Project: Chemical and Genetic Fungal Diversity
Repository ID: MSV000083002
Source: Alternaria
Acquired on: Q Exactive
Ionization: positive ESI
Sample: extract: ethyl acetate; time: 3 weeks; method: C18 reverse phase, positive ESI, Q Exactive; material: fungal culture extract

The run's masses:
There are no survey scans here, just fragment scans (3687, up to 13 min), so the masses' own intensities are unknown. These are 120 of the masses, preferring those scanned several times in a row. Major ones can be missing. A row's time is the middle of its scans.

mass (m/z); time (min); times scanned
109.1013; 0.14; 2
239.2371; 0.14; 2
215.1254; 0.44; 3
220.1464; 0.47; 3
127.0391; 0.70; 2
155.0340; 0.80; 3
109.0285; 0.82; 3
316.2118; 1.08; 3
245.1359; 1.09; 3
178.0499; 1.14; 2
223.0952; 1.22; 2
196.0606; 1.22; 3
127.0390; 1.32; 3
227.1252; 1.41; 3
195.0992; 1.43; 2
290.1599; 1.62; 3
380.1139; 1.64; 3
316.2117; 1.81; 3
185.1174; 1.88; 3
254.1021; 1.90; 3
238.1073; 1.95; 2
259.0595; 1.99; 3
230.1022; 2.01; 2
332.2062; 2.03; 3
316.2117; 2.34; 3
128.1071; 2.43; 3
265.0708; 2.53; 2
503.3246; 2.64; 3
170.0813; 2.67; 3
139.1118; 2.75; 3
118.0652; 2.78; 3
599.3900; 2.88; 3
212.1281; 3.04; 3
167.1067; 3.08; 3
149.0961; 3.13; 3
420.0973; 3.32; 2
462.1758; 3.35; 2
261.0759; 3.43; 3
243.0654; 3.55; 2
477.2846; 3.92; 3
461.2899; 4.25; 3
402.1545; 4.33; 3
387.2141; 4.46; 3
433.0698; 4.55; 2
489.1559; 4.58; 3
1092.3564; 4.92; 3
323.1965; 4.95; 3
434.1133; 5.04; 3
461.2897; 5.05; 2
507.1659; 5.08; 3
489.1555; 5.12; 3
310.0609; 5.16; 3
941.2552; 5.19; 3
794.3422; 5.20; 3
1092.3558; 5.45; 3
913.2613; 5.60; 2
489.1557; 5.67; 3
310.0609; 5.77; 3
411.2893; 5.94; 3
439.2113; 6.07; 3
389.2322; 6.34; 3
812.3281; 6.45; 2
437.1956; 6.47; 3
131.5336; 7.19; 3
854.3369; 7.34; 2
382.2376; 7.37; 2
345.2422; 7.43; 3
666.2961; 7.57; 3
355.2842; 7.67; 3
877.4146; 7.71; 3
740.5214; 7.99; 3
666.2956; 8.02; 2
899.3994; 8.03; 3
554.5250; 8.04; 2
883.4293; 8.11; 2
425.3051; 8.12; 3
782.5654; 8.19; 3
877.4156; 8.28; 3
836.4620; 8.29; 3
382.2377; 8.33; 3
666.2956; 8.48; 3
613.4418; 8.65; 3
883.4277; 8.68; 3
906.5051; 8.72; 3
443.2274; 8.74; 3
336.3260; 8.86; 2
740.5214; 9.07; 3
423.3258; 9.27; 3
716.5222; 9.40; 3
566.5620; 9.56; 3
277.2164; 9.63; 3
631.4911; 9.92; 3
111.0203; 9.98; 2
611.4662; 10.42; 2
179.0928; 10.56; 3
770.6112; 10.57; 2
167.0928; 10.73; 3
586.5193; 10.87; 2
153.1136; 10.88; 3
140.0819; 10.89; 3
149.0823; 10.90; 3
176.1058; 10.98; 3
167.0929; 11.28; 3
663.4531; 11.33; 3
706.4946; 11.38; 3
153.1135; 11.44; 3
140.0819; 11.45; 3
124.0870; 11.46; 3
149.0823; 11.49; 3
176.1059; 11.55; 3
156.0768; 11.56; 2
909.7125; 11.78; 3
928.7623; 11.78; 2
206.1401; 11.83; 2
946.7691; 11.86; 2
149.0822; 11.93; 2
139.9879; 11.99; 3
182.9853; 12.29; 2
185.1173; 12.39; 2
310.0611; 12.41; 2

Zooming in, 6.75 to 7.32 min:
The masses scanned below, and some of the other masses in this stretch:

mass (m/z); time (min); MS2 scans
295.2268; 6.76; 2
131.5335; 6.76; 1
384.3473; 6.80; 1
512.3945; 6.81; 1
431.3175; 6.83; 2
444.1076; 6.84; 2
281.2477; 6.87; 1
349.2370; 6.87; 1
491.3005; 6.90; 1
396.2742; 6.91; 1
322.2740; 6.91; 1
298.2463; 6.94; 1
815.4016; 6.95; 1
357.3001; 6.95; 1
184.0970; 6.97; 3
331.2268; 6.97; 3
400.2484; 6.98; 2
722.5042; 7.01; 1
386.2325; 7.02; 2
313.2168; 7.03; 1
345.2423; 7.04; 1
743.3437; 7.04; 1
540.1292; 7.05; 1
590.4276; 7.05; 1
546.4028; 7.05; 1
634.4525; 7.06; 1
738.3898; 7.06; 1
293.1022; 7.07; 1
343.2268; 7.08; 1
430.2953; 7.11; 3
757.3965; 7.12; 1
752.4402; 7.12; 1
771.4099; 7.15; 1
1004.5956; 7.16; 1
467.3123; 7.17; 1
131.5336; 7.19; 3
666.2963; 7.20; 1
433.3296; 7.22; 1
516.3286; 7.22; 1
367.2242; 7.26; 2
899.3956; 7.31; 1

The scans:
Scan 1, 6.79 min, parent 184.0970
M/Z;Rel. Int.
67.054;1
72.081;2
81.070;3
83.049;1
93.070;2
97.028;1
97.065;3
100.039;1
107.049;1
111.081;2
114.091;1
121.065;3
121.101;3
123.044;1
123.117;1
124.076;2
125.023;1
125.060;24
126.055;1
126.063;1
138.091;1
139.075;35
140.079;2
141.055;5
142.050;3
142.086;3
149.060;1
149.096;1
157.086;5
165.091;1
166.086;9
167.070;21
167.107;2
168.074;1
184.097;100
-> Likely formula C9H13NO3 ([M+H]+, ion C9H14NO3+).
Candidates for C9H13NO3 [M+H]+, with the chance of each:
  3-Aipta, CC(=O)C1=C(O)C(C(C)C)NC1=O (0.15)
  something else (0.85)
Annotated peaks:
  m/z 184.097 C9H14NO3+ (precursor)
  m/z 167.070 C9H11O3+ loss of NH3
  m/z 166.086 C9H12NO2+ loss of H2O
  m/z 157.086 C8H13O3+ loss of HCN
  m/z 142.086 C7H12NO2+ loss of C2H2O
  m/z 142.050 C6H8NO3+ loss of C3H6
  m/z 141.055 C7H9O3+ loss of C2H5N
  m/z 139.075 C8H11O2+ loss of CH3NO
  m/z 125.060 C7H9O2+ loss of C2H5NO
  m/z 124.076 C7H10NO+ loss of C2H4O2
  m/z 121.065 C8H9O+ loss of CH5NO2
  m/z 111.081 C7H11O+ loss of C2H3NO2
  m/z 97.065 C6H9O+ loss of C3H5NO2
  m/z 93.070 C7H9+ loss of C2H5NO3
  m/z 81.070 C6H9+
  m/z 72.081 C4H10N+

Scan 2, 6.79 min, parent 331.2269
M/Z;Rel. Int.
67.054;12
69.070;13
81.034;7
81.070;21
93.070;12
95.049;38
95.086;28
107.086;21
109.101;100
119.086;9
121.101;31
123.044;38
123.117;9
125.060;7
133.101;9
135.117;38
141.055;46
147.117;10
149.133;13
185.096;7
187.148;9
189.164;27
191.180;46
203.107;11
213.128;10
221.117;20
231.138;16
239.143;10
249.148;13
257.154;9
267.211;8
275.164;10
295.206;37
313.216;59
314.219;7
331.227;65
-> Composition C21H31O3+; not identified further. Likely class: Prenol lipids.
Annotated peaks:
  m/z 331.227 C21H31O3+ (precursor)
  m/z 313.216 C21H29O2+ loss of H2O
  m/z 295.206 C21H27O+ loss of 2 H2O
  m/z 275.164 C17H23O3+ loss of C4H8
  m/z 267.211 C20H27+ loss of CH2O2 + H2O
  m/z 257.154 C17H21O2+ loss of C4H10O
  m/z 249.148 C15H21O3+ loss of C6H10
  m/z 231.138 C15H19O2+
  m/z 221.117 C13H17O3+
  m/z 213.128 C15H17O+
  m/z 203.107 C13H15O2+
  m/z 191.180 C14H23+
  m/z 189.164 C14H21+
  m/z 187.148 C14H19+
  m/z 185.096 C13H13O+
  m/z 149.133 C11H17+
  m/z 147.117 C11H15+
  m/z 141.055 C7H9O3+
  m/z 135.117 C10H15+
  m/z 133.101 C10H13+
  m/z 125.060 C7H9O2+
  m/z 123.117 C9H15+
  m/z 123.044 C7H7O2+
  m/z 121.101 C9H13+
  m/z 119.086 C9H11+
  m/z 109.101 C8H13+
  m/z 107.086 C8H11+
  m/z 95.086 C7H11+
  m/z 95.049 C6H7O+
  m/z 93.070 C7H9+
  m/z 81.070 C6H9+
  m/z 81.034 C5H5O+
  m/z 69.070 C5H9+
  m/z 67.054 C5H7+

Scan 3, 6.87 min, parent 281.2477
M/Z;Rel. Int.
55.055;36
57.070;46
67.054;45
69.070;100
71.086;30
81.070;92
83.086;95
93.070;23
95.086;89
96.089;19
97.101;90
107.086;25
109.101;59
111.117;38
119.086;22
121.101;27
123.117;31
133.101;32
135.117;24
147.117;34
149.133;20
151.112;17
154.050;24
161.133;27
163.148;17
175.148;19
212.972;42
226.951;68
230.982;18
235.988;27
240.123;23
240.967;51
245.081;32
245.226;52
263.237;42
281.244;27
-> Composition C18H33O2+; not identified further.
Annotated peaks:
  m/z 263.237 C18H31O+ loss of H2O
  m/z 245.226 C18H29+ loss of 2 H2O
  m/z 163.148 C12H19+
  m/z 151.112 C10H15O+
  m/z 149.133 C11H17+
  m/z 147.117 C11H15+
  m/z 135.117 C10H15+
  m/z 133.101 C10H13+
  m/z 123.117 C9H15+
  m/z 121.101 C9H13+
  m/z 119.086 C9H11+
  m/z 111.117 C8H15+
  m/z 109.101 C8H13+
  m/z 107.086 C8H11+
  m/z 97.101 C7H13+
  m/z 95.086 C7H11+
  m/z 93.070 C7H9+
  m/z 83.086 C6H11+
  m/z 81.070 C6H9+
  m/z 71.086 C5H11+
  m/z 69.070 C5H9+
  m/z 67.054 C5H7+
  m/z 57.070 C4H9+
  m/z 55.055 C4H7+

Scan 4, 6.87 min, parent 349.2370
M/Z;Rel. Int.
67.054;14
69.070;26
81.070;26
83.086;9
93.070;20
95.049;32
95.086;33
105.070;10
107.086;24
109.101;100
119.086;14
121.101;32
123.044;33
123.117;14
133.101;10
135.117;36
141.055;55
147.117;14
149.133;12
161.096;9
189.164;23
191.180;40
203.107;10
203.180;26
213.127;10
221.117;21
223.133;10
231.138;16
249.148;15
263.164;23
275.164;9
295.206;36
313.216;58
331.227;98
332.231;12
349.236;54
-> Likely formula C21H32O4 ([M+H]+, ion C21H33O4+). Likely class: Prenol lipids.
Annotated peaks:
  m/z 349.236 C21H33O4+ (precursor)
  m/z 331.227 C21H31O3+ loss of H2O
  m/z 313.216 C21H29O2+ loss of 2 H2O
  m/z 295.206 C21H27O+ loss of 3 H2O
  m/z 275.164 C17H23O3+ loss of C4H10O
  m/z 263.164 C16H23O3+ loss of C5H10O
  m/z 249.148 C15H21O3+
  m/z 231.138 C15H19O2+
  m/z 223.133 C13H19O3+
  m/z 221.117 C13H17O3+
  m/z 203.180 C15H23+
  m/z 203.107 C13H15O2+
  m/z 191.180 C14H23+
  m/z 189.164 C14H21+
  m/z 161.096 C11H13O+
  m/z 149.133 C11H17+
  m/z 147.117 C11H15+
  m/z 141.055 C7H9O3+
  m/z 135.117 C10H15+
  m/z 133.101 C10H13+
  m/z 123.117 C9H15+
  m/z 123.044 C7H7O2+
  m/z 121.101 C9H13+
  m/z 119.086 C9H11+
  m/z 109.101 C8H13+
  m/z 107.086 C8H11+
  m/z 105.070 C8H9+
  m/z 95.086 C7H11+
  m/z 95.049 C6H7O+
  m/z 93.070 C7H9+
  m/z 83.086 C6H11+
  m/z 81.070 C6H9+
  m/z 69.070 C5H9+
  m/z 67.054 C5H7+

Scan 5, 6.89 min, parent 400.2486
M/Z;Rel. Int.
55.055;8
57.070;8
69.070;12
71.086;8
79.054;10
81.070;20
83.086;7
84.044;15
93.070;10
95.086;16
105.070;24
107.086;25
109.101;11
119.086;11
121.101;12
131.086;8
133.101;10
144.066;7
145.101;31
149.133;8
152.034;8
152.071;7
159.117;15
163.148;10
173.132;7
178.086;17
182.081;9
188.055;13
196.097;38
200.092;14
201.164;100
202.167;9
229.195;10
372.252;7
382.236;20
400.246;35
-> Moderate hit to Altersetin, CC=CC=CC1C=CC2CC(C)CCC2C1(C)C(O)=C1C(=O)C(C(C)O)N=C1O; C24H33NO4 as [M+H]+. The formula is firmer than the structure. Alternative with the same formula: CC=CC=CC1C=CC2CC(C)CCC2C1(C)C(=O)c1c(O)[nH]c(C(C)O)c1O. Compound class: Pyrrolines.
Annotated peaks:
  m/z 400.246 C24H34NO4+ (precursor)
  m/z 201.164 C15H21+
  m/z 196.097 C10H14NO3+
  m/z 182.081 C9H12NO3+
  m/z 178.086 C10H12NO2+
  m/z 173.132 C13H17+
  m/z 163.148 C12H19+
  m/z 159.117 C12H15+
  m/z 152.071 C8H10NO2+
  m/z 152.034 C7H6NO3+
  m/z 145.101 C11H13+
  m/z 133.101 C10H13+
  m/z 131.086 C10H11+
  m/z 121.101 C9H13+
  m/z 119.086 C9H11+
  m/z 109.101 C8H13+
  m/z 107.086 C8H11+
  m/z 105.070 C8H9+
  m/z 95.086 C7H11+
  m/z 93.070 C7H9+
  m/z 84.044 C4H6NO+
  m/z 81.070 C6H9+
  m/z 79.054 C6H7+

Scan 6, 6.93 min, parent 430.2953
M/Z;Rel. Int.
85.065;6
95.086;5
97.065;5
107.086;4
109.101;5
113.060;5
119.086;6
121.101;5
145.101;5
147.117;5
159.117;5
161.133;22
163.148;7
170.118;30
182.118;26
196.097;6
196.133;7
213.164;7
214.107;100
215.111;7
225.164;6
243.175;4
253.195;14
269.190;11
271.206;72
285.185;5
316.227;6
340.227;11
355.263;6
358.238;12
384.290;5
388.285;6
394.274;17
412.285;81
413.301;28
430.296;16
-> [M+H]+ of C26H39NO4; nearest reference C1(C)OC1(C)C1C=CC2CC(C)CC(C)C2C1C(=O)c1c(O)c(C(C)CC)n(C)c1O, or a close isomer.
Annotated peaks:
  m/z 430.296 C26H40NO4+ (precursor)
  m/z 412.285 C26H38NO3+ loss of H2O
  m/z 394.274 C26H36NO2+ loss of 2 H2O
  m/z 388.285 C24H38NO3+ loss of C2H2O
  m/z 384.290 C25H38NO2+ loss of CH2O2
  m/z 358.238 C22H32NO3+ loss of C4H8O
  m/z 340.227 C22H30NO2+ loss of C4H10O2
  m/z 316.227 C20H30NO2+
  m/z 285.185 C19H25O2+
  m/z 243.175 C17H23O+
  m/z 225.164 C17H21+
  m/z 214.107 C10H16NO4+
  m/z 213.164 C16H21+
  m/z 196.133 C11H18NO2+
  m/z 196.097 C10H14NO3+
  m/z 182.118 C10H16NO2+
  m/z 170.118 C9H16NO2+
  m/z 163.148 C12H19+
  m/z 161.133 C12H17+
  m/z 159.117 C12H15+
  m/z 147.117 C11H15+
  m/z 145.101 C11H13+
  m/z 121.101 C9H13+
  m/z 119.086 C9H11+
  m/z 109.101 C8H13+
  m/z 107.086 C8H11+
  m/z 97.065 C6H9O+
  m/z 95.086 C7H11+

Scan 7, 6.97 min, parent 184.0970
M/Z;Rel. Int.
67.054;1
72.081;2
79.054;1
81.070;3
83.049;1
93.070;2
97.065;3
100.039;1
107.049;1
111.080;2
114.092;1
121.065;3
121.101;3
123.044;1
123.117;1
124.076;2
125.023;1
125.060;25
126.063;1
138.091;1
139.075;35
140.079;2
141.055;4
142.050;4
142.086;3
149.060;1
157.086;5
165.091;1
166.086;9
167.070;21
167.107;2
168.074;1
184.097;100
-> Likely formula C9H13NO3 ([M+H]+, ion C9H14NO3+).
Candidates for C9H13NO3 [M+H]+, with the chance of each:
  3-Aipta, CC(=O)C1=C(O)C(C(C)C)NC1=O (0.15)
  something else (0.85)
Annotated peaks:
  m/z 184.097 C9H14NO3+ (precursor)
  m/z 167.070 C9H11O3+ loss of NH3
  m/z 166.086 C9H12NO2+ loss of H2O
  m/z 157.086 C8H13O3+ loss of HCN
  m/z 142.086 C7H12NO2+ loss of C2H2O
  m/z 142.050 C6H8NO3+ loss of C3H6
  m/z 141.055 C7H9O3+ loss of C2H5N
  m/z 139.075 C8H11O2+ loss of CH3NO
  m/z 125.060 C7H9O2+ loss of C2H5NO
  m/z 124.076 C7H10NO+ loss of C2H4O2
  m/z 121.065 C8H9O+ loss of CH5NO2
  m/z 111.080 C7H11O+ loss of C2H3NO2
  m/z 97.065 C6H9O+ loss of C3H5NO2
  m/z 93.070 C7H9+ loss of C2H5NO3
  m/z 81.070 C6H9+
  m/z 72.081 C4H10N+

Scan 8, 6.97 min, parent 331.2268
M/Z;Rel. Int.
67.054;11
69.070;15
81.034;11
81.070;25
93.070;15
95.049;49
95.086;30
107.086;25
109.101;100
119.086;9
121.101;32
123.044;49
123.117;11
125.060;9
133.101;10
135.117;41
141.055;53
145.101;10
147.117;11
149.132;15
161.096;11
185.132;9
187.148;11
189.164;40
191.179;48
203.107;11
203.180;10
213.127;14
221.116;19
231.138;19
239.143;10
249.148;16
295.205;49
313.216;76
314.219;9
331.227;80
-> Composition C21H31O3+; not identified further. Likely class: Prenol lipids.
Annotated peaks:
  m/z 331.227 C21H31O3+ (precursor)
  m/z 313.216 C21H29O2+ loss of H2O
  m/z 295.205 C21H27O+ loss of 2 H2O
  m/z 249.148 C15H21O3+ loss of C6H10
  m/z 231.138 C15H19O2+
  m/z 221.116 C13H17O3+
  m/z 213.127 C15H17O+
  m/z 203.180 C15H23+
  m/z 203.107 C13H15O2+
  m/z 191.179 C14H23+
  m/z 189.164 C14H21+
  m/z 187.148 C14H19+
  m/z 185.132 C14H17+
  m/z 161.096 C11H13O+
  m/z 149.132 C11H17+
  m/z 147.117 C11H15+
  m/z 145.101 C11H13+
  m/z 141.055 C7H9O3+
  m/z 135.117 C10H15+
  m/z 133.101 C10H13+
  m/z 125.060 C7H9O2+
  m/z 123.117 C9H15+
  m/z 123.044 C7H7O2+
  m/z 121.101 C9H13+
  m/z 119.086 C9H11+
  m/z 109.101 C8H13+
  m/z 107.086 C8H11+
  m/z 95.086 C7H11+
  m/z 95.049 C6H7O+
  m/z 93.070 C7H9+
  m/z 81.070 C6H9+
  m/z 81.034 C5H5O+
  m/z 69.070 C5H9+
  m/z 67.054 C5H7+

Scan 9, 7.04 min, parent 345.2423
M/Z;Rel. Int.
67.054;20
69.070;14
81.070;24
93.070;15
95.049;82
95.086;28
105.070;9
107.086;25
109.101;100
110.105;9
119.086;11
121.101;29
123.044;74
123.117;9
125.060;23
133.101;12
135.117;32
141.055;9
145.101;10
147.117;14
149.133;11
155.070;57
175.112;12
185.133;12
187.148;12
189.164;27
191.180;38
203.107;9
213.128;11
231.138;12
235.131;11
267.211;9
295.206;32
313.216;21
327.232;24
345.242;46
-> Composition C22H33O3+; not identified further. Likely class: Prenol lipids.
Annotated peaks:
  m/z 345.242 C22H33O3+ (precursor)
  m/z 327.232 C22H31O2+ loss of H2O
  m/z 313.216 C21H29O2+ loss of CH4O
  m/z 295.206 C21H27O+
  m/z 267.211 C20H27+ loss of C2H6O3
  m/z 231.138 C15H19O2+
  m/z 213.128 C15H17O+
  m/z 203.107 C13H15O2+
  m/z 191.180 C14H23+
  m/z 189.164 C14H21+
  m/z 187.148 C14H19+
  m/z 185.133 C14H17+
  m/z 175.112 C12H15O+
  m/z 155.070 C8H11O3+
  m/z 149.133 C11H17+
  m/z 147.117 C11H15+
  m/z 145.101 C11H13+
  m/z 141.055 C7H9O3+
  m/z 135.117 C10H15+
  m/z 133.101 C10H13+
  m/z 125.060 C7H9O2+
  m/z 123.117 C9H15+
  m/z 123.044 C7H7O2+
  m/z 121.101 C9H13+
  m/z 119.086 C9H11+
  m/z 109.101 C8H13+
  m/z 107.086 C8H11+
  m/z 105.070 C8H9+
  m/z 95.086 C7H11+
  m/z 95.049 C6H7O+
  m/z 93.070 C7H9+
  m/z 81.070 C6H9+
  m/z 69.070 C5H9+
  m/z 67.054 C5H7+

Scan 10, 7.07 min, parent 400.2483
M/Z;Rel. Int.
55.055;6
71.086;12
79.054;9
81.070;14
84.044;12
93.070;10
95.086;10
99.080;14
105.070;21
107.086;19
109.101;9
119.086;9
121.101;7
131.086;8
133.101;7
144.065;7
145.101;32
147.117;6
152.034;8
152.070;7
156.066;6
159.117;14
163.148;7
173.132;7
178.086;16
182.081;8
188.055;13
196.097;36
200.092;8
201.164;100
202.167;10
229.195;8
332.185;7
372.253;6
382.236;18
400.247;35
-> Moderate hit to Altersetin, CC=CC=CC1C=CC2CC(C)CCC2C1(C)C(O)=C1C(=O)C(C(C)O)N=C1O; C24H33NO4 as [M+H]+. The formula is firmer than the structure. The isomer CC=CC=CC1C=CC2CC(C)CCC2C1(C)C(=O)c1c(O)[nH]c(C(C)O)c1O fits about as well. Compound class: Pyrrolines.
Annotated peaks:
  m/z 400.247 C24H34NO4+ (precursor)
  m/z 332.185 C19H26NO4+ loss of C5H8
  m/z 201.164 C15H21+
  m/z 196.097 C10H14NO3+
  m/z 182.081 C9H12NO3+
  m/z 178.086 C10H12NO2+
  m/z 173.132 C13H17+
  m/z 163.148 C12H19+
  m/z 159.117 C12H15+
  m/z 156.066 C7H10NO3+
  m/z 152.070 C8H10NO2+
  m/z 152.034 C7H6NO3+
  m/z 147.117 C11H15+
  m/z 145.101 C11H13+
  m/z 133.101 C10H13+
  m/z 131.086 C10H11+
  m/z 121.101 C9H13+
  m/z 119.086 C9H11+
  m/z 109.101 C8H13+
  m/z 107.086 C8H11+
  m/z 105.070 C8H9+
  m/z 95.086 C7H11+
  m/z 93.070 C7H9+
  m/z 84.044 C4H6NO+
  m/z 81.070 C6H9+
  m/z 79.054 C6H7+

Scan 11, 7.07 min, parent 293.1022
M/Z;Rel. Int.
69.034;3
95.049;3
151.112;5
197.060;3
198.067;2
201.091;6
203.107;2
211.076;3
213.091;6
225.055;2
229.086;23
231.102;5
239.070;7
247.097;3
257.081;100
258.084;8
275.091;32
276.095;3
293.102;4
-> [M+H]+, C15H16O6, C12=CC(O)C(O)CC1(C)OC(=O)c1c(O)cc(OC)cc12, Altenuene [level 2].
Annotated peaks:
  m/z 293.102 C15H17O6+ (precursor)
  m/z 275.091 C15H15O5+ loss of H2O
  m/z 257.081 C15H13O4+ loss of 2 H2O
  m/z 247.097 C14H15O4+ loss of CH2O2
  m/z 239.070 C15H11O3+ loss of 3 H2O
  m/z 231.102 C14H15O3+ loss of CH2O3
  m/z 229.086 C14H13O3+ loss of CH2O2 + H2O
  m/z 225.055 C14H9O3+
  m/z 213.091 C14H13O2+ loss of CH4O4
  m/z 211.076 C14H11O2+
  m/z 203.107 C13H15O2+ loss of C2H2O4
  m/z 201.091 C13H13O2+ loss of C2H4O4
  m/z 197.060 C13H9O2+

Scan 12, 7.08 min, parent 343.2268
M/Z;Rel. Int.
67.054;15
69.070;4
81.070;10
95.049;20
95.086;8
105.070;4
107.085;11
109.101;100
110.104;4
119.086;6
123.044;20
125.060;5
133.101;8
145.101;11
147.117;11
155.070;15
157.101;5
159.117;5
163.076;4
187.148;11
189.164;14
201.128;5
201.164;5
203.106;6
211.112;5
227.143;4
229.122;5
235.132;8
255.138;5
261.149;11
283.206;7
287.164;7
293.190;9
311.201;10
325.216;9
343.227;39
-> Composition C22H31O3+; not identified further. Likely class: Prenol lipids.
Annotated peaks:
  m/z 343.227 C22H31O3+ (precursor)
  m/z 325.216 C22H29O2+ loss of H2O
  m/z 311.201 C21H27O2+ loss of CH4O
  m/z 293.190 C21H25O+
  m/z 287.164 C18H23O3+ loss of C4H8
  m/z 283.206 C20H27O+ loss of C2H4O2
  m/z 261.149 C16H21O3+ loss of C6H10
  m/z 255.138 C17H19O2+ loss of C5H12O
  m/z 235.132 C14H19O3+
  m/z 229.122 C15H17O2+
  m/z 211.112 C15H15O+
  m/z 203.106 C13H15O2+
  m/z 201.164 C15H21+
  m/z 201.128 C14H17O+
  m/z 189.164 C14H21+
  m/z 187.148 C14H19+
  m/z 163.076 C10H11O2+
  m/z 159.117 C12H15+
  m/z 157.101 C12H13+
  m/z 155.070 C8H11O3+
  m/z 147.117 C11H15+
  m/z 145.101 C11H13+
  m/z 133.101 C10H13+
  m/z 125.060 C7H9O2+
  m/z 123.044 C7H7O2+
  m/z 119.086 C9H11+
  m/z 109.101 C8H13+
  m/z 107.085 C8H11+
  m/z 95.086 C7H11+
  m/z 95.049 C6H7O+
  m/z 81.070 C6H9+
  m/z 69.070 C5H9+
  m/z 67.054 C5H7+

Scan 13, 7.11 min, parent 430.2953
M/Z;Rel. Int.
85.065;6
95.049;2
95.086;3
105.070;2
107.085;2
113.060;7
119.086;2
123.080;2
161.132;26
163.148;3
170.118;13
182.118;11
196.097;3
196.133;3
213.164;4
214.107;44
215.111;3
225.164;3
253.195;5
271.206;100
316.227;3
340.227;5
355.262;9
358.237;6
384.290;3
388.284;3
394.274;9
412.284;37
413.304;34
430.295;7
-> Composition C26H40NO4+; not identified further.
Annotated peaks:
  m/z 430.295 C26H40NO4+ (precursor)
  m/z 412.284 C26H38NO3+ loss of H2O
  m/z 394.274 C26H36NO2+ loss of 2 H2O
  m/z 358.237 C22H32NO3+ loss of C4H8O
  m/z 355.262 C24H35O2+ loss of C2H5NO2
  m/z 340.227 C22H30NO2+ loss of C4H10O2
  m/z 271.206 C19H27O+
  m/z 253.195 C19H25+
  m/z 214.107 C10H16NO4+
  m/z 213.164 C16H21+
  m/z 182.118 C10H16NO2+
  m/z 170.118 C9H16NO2+
  m/z 161.132 C12H17+
  m/z 113.060 C6H9O2+
  m/z 85.065 C5H9O+

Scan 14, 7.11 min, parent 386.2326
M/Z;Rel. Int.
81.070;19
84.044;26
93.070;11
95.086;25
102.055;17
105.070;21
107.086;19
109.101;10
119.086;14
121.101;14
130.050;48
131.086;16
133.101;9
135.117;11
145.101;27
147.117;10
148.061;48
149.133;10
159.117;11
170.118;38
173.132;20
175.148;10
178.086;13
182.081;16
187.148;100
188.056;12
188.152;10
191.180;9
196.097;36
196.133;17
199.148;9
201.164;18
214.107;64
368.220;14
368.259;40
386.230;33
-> Composition C23H32NO4+; not identified further.
Annotated peaks:
  m/z 386.230 C23H32NO4+ (precursor)
  m/z 214.107 C10H16NO4+
  m/z 201.164 C15H21+
  m/z 199.148 C15H19+
  m/z 196.133 C11H18NO2+
  m/z 196.097 C10H14NO3+
  m/z 191.180 C14H23+
  m/z 187.148 C14H19+
  m/z 182.081 C9H12NO3+
  m/z 178.086 C10H12NO2+
  m/z 175.148 C13H19+
  m/z 173.132 C13H17+
  m/z 170.118 C9H16NO2+
  m/z 159.117 C12H15+
  m/z 149.133 C11H17+
  m/z 148.061 C5H10NO4+
  m/z 147.117 C11H15+
  m/z 145.101 C11H13+
  m/z 135.117 C10H15+
  m/z 133.101 C10H13+
  m/z 131.086 C10H11+
  m/z 130.050 C5H8NO3+
  m/z 121.101 C9H13+
  m/z 119.086 C9H11+
  m/z 109.101 C8H13+
  m/z 107.086 C8H11+
  m/z 105.070 C8H9+
  m/z 102.055 C4H8NO2+
  m/z 95.086 C7H11+
  m/z 93.070 C7H9+
  m/z 84.044 C4H6NO+
  m/z 81.070 C6H9+

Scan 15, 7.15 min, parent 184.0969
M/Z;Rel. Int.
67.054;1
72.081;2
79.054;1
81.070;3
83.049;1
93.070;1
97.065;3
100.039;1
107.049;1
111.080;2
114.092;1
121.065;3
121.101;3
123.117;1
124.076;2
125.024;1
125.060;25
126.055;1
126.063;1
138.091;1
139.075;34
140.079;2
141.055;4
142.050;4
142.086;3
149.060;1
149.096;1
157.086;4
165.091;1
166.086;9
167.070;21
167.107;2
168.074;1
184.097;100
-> Likely formula C9H13NO3 ([M+H]+, ion C9H14NO3+).
Candidates for C9H13NO3 [M+H]+, with the chance of each:
  3-Aipta, CC(=O)C1=C(O)C(C(C)C)NC1=O (0.15)
  something else (0.85)
Annotated peaks:
  m/z 184.097 C9H14NO3+ (precursor)
  m/z 167.070 C9H11O3+ loss of NH3
  m/z 166.086 C9H12NO2+ loss of H2O
  m/z 157.086 C8H13O3+ loss of HCN
  m/z 142.086 C7H12NO2+ loss of C2H2O
  m/z 142.050 C6H8NO3+ loss of C3H6
  m/z 141.055 C7H9O3+ loss of C2H5N
  m/z 139.075 C8H11O2+ loss of CH3NO
  m/z 125.060 C7H9O2+ loss of C2H5NO
  m/z 124.076 C7H10NO+ loss of C2H4O2
  m/z 121.065 C8H9O+ loss of CH5NO2
  m/z 111.080 C7H11O+ loss of C2H3NO2
  m/z 97.065 C6H9O+ loss of C3H5NO2
  m/z 83.049 C5H7O+
  m/z 81.070 C6H9+
  m/z 72.081 C4H10N+

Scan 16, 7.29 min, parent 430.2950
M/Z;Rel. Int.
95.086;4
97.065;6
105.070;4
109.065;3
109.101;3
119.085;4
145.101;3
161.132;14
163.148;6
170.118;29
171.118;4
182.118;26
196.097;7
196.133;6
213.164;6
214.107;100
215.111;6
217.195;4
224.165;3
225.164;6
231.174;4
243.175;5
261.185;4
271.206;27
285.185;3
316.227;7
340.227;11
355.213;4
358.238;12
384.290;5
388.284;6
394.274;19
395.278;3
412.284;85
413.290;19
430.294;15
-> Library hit: CCC(C)c1c(O)c(C(=O)C2C3C(C)CC(C)CC3C=CC2C2(C)OC2C)c(O)n1C; C26H39NO4; [M+H]+. Regioisomers cannot be ruled out by MS2.
Annotated peaks:
  m/z 430.294 C26H40NO4+ (precursor)
  m/z 412.284 C26H38NO3+ loss of H2O
  m/z 394.274 C26H36NO2+ loss of 2 H2O
  m/z 388.284 C24H38NO3+ loss of C2H2O
  m/z 384.290 C25H38NO2+ loss of CH2O2
  m/z 358.238 C22H32NO3+ from *C1C=CC2CC(C)CC(C)C2C1C(=O)c1c(O)c(C(C)CC)n(C)c1O
  m/z 340.227 C22H30NO2+ loss of C4H10O2
  m/z 316.227 C20H30NO2+
  m/z 285.185 C19H25O2+
  m/z 261.185 C17H25O2+ from *C(=O)C1C2C(C)CC(C)CC2C=CC1C1(C)OC1C
  m/z 243.175 C17H23O+
  m/z 231.174 C16H23O+
  m/z 225.164 C17H21+
  m/z 224.165 C13H22NO2+
  m/z 217.195 C16H25+
  m/z 214.107 C10H16NO4+
  m/z 213.164 C16H21+
  m/z 196.133 C11H18NO2+
  m/z 196.097 C10H14NO3+ from *C(=O)c1c(O)c(C(C)CC)n(C)c1O
  m/z 182.118 C10H16NO2+
  m/z 170.118 C9H16NO2+ from *c1c(O)c(C(C)CC)n(C)c1O
  m/z 163.148 C12H19+
  m/z 161.132 C12H17+
  m/z 145.101 C11H13+
  m/z 119.085 C9H11+
  m/z 109.101 C8H13+
  m/z 105.070 C8H9+
  m/z 97.065 C6H9O+
  m/z 95.086 C7H11+

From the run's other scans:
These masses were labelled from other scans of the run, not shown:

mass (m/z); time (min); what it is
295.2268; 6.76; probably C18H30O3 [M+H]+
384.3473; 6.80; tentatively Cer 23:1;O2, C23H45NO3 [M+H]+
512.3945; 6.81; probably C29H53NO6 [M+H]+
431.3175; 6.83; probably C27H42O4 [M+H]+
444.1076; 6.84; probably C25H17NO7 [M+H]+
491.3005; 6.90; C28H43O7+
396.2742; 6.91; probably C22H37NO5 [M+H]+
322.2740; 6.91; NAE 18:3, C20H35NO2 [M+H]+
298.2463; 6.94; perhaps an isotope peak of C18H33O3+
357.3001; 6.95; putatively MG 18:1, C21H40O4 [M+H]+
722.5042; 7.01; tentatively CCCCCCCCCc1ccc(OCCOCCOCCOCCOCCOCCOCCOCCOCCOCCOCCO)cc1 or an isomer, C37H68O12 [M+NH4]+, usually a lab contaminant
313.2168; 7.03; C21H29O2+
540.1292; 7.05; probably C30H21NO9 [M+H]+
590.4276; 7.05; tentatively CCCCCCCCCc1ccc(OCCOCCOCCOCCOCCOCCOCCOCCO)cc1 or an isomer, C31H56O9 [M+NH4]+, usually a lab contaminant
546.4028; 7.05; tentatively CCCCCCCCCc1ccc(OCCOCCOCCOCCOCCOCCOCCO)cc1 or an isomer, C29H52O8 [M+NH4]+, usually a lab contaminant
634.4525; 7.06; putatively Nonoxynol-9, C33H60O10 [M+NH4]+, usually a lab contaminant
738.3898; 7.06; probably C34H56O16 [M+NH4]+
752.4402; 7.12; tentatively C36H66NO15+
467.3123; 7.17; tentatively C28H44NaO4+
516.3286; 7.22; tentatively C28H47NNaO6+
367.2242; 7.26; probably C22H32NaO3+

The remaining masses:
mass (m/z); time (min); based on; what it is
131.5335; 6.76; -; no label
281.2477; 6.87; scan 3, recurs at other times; C18H33O2+ (perhaps background, or a peak's tail)
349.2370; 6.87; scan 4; probably C21H32O4 [M+H]+
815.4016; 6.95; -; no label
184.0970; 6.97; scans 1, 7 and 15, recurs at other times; probably C9H13NO3 [M+H]+ (perhaps background, or a peak's tail)
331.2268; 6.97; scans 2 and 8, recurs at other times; C21H31O3+ (perhaps background, or a peak's tail)
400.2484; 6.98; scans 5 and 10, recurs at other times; tentatively Altersetin or an isomer, C24H33NO4 [M+H]+ (perhaps background, or a peak's tail)
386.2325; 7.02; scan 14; C23H32NO4+
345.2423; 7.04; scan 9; C22H33O3+
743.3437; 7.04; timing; probably [M+Na]+ of the molecule that gives 738.3898 (C34H56O16)
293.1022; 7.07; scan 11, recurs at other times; putatively Altenuene, C15H16O6 [M+H]+ (perhaps background, or a peak's tail)
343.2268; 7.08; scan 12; C22H31O3+
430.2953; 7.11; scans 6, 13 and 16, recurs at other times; putatively CCC(C)c1c(O)c(C(=O)C2C3C(C)CC(C)CC3C=CC2C2(C)OC2C)c(O)n1C, C26H39NO4 [M+H]+ (perhaps background, or a peak's tail)
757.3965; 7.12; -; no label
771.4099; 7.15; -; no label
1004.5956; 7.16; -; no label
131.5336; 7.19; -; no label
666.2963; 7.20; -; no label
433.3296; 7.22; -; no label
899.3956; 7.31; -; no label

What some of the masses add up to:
- At 7.06 min, 2 masses probably come from one molecule, C34H56O16: 738.3898 [M+NH4]+ and 743.3437 [M+Na]+.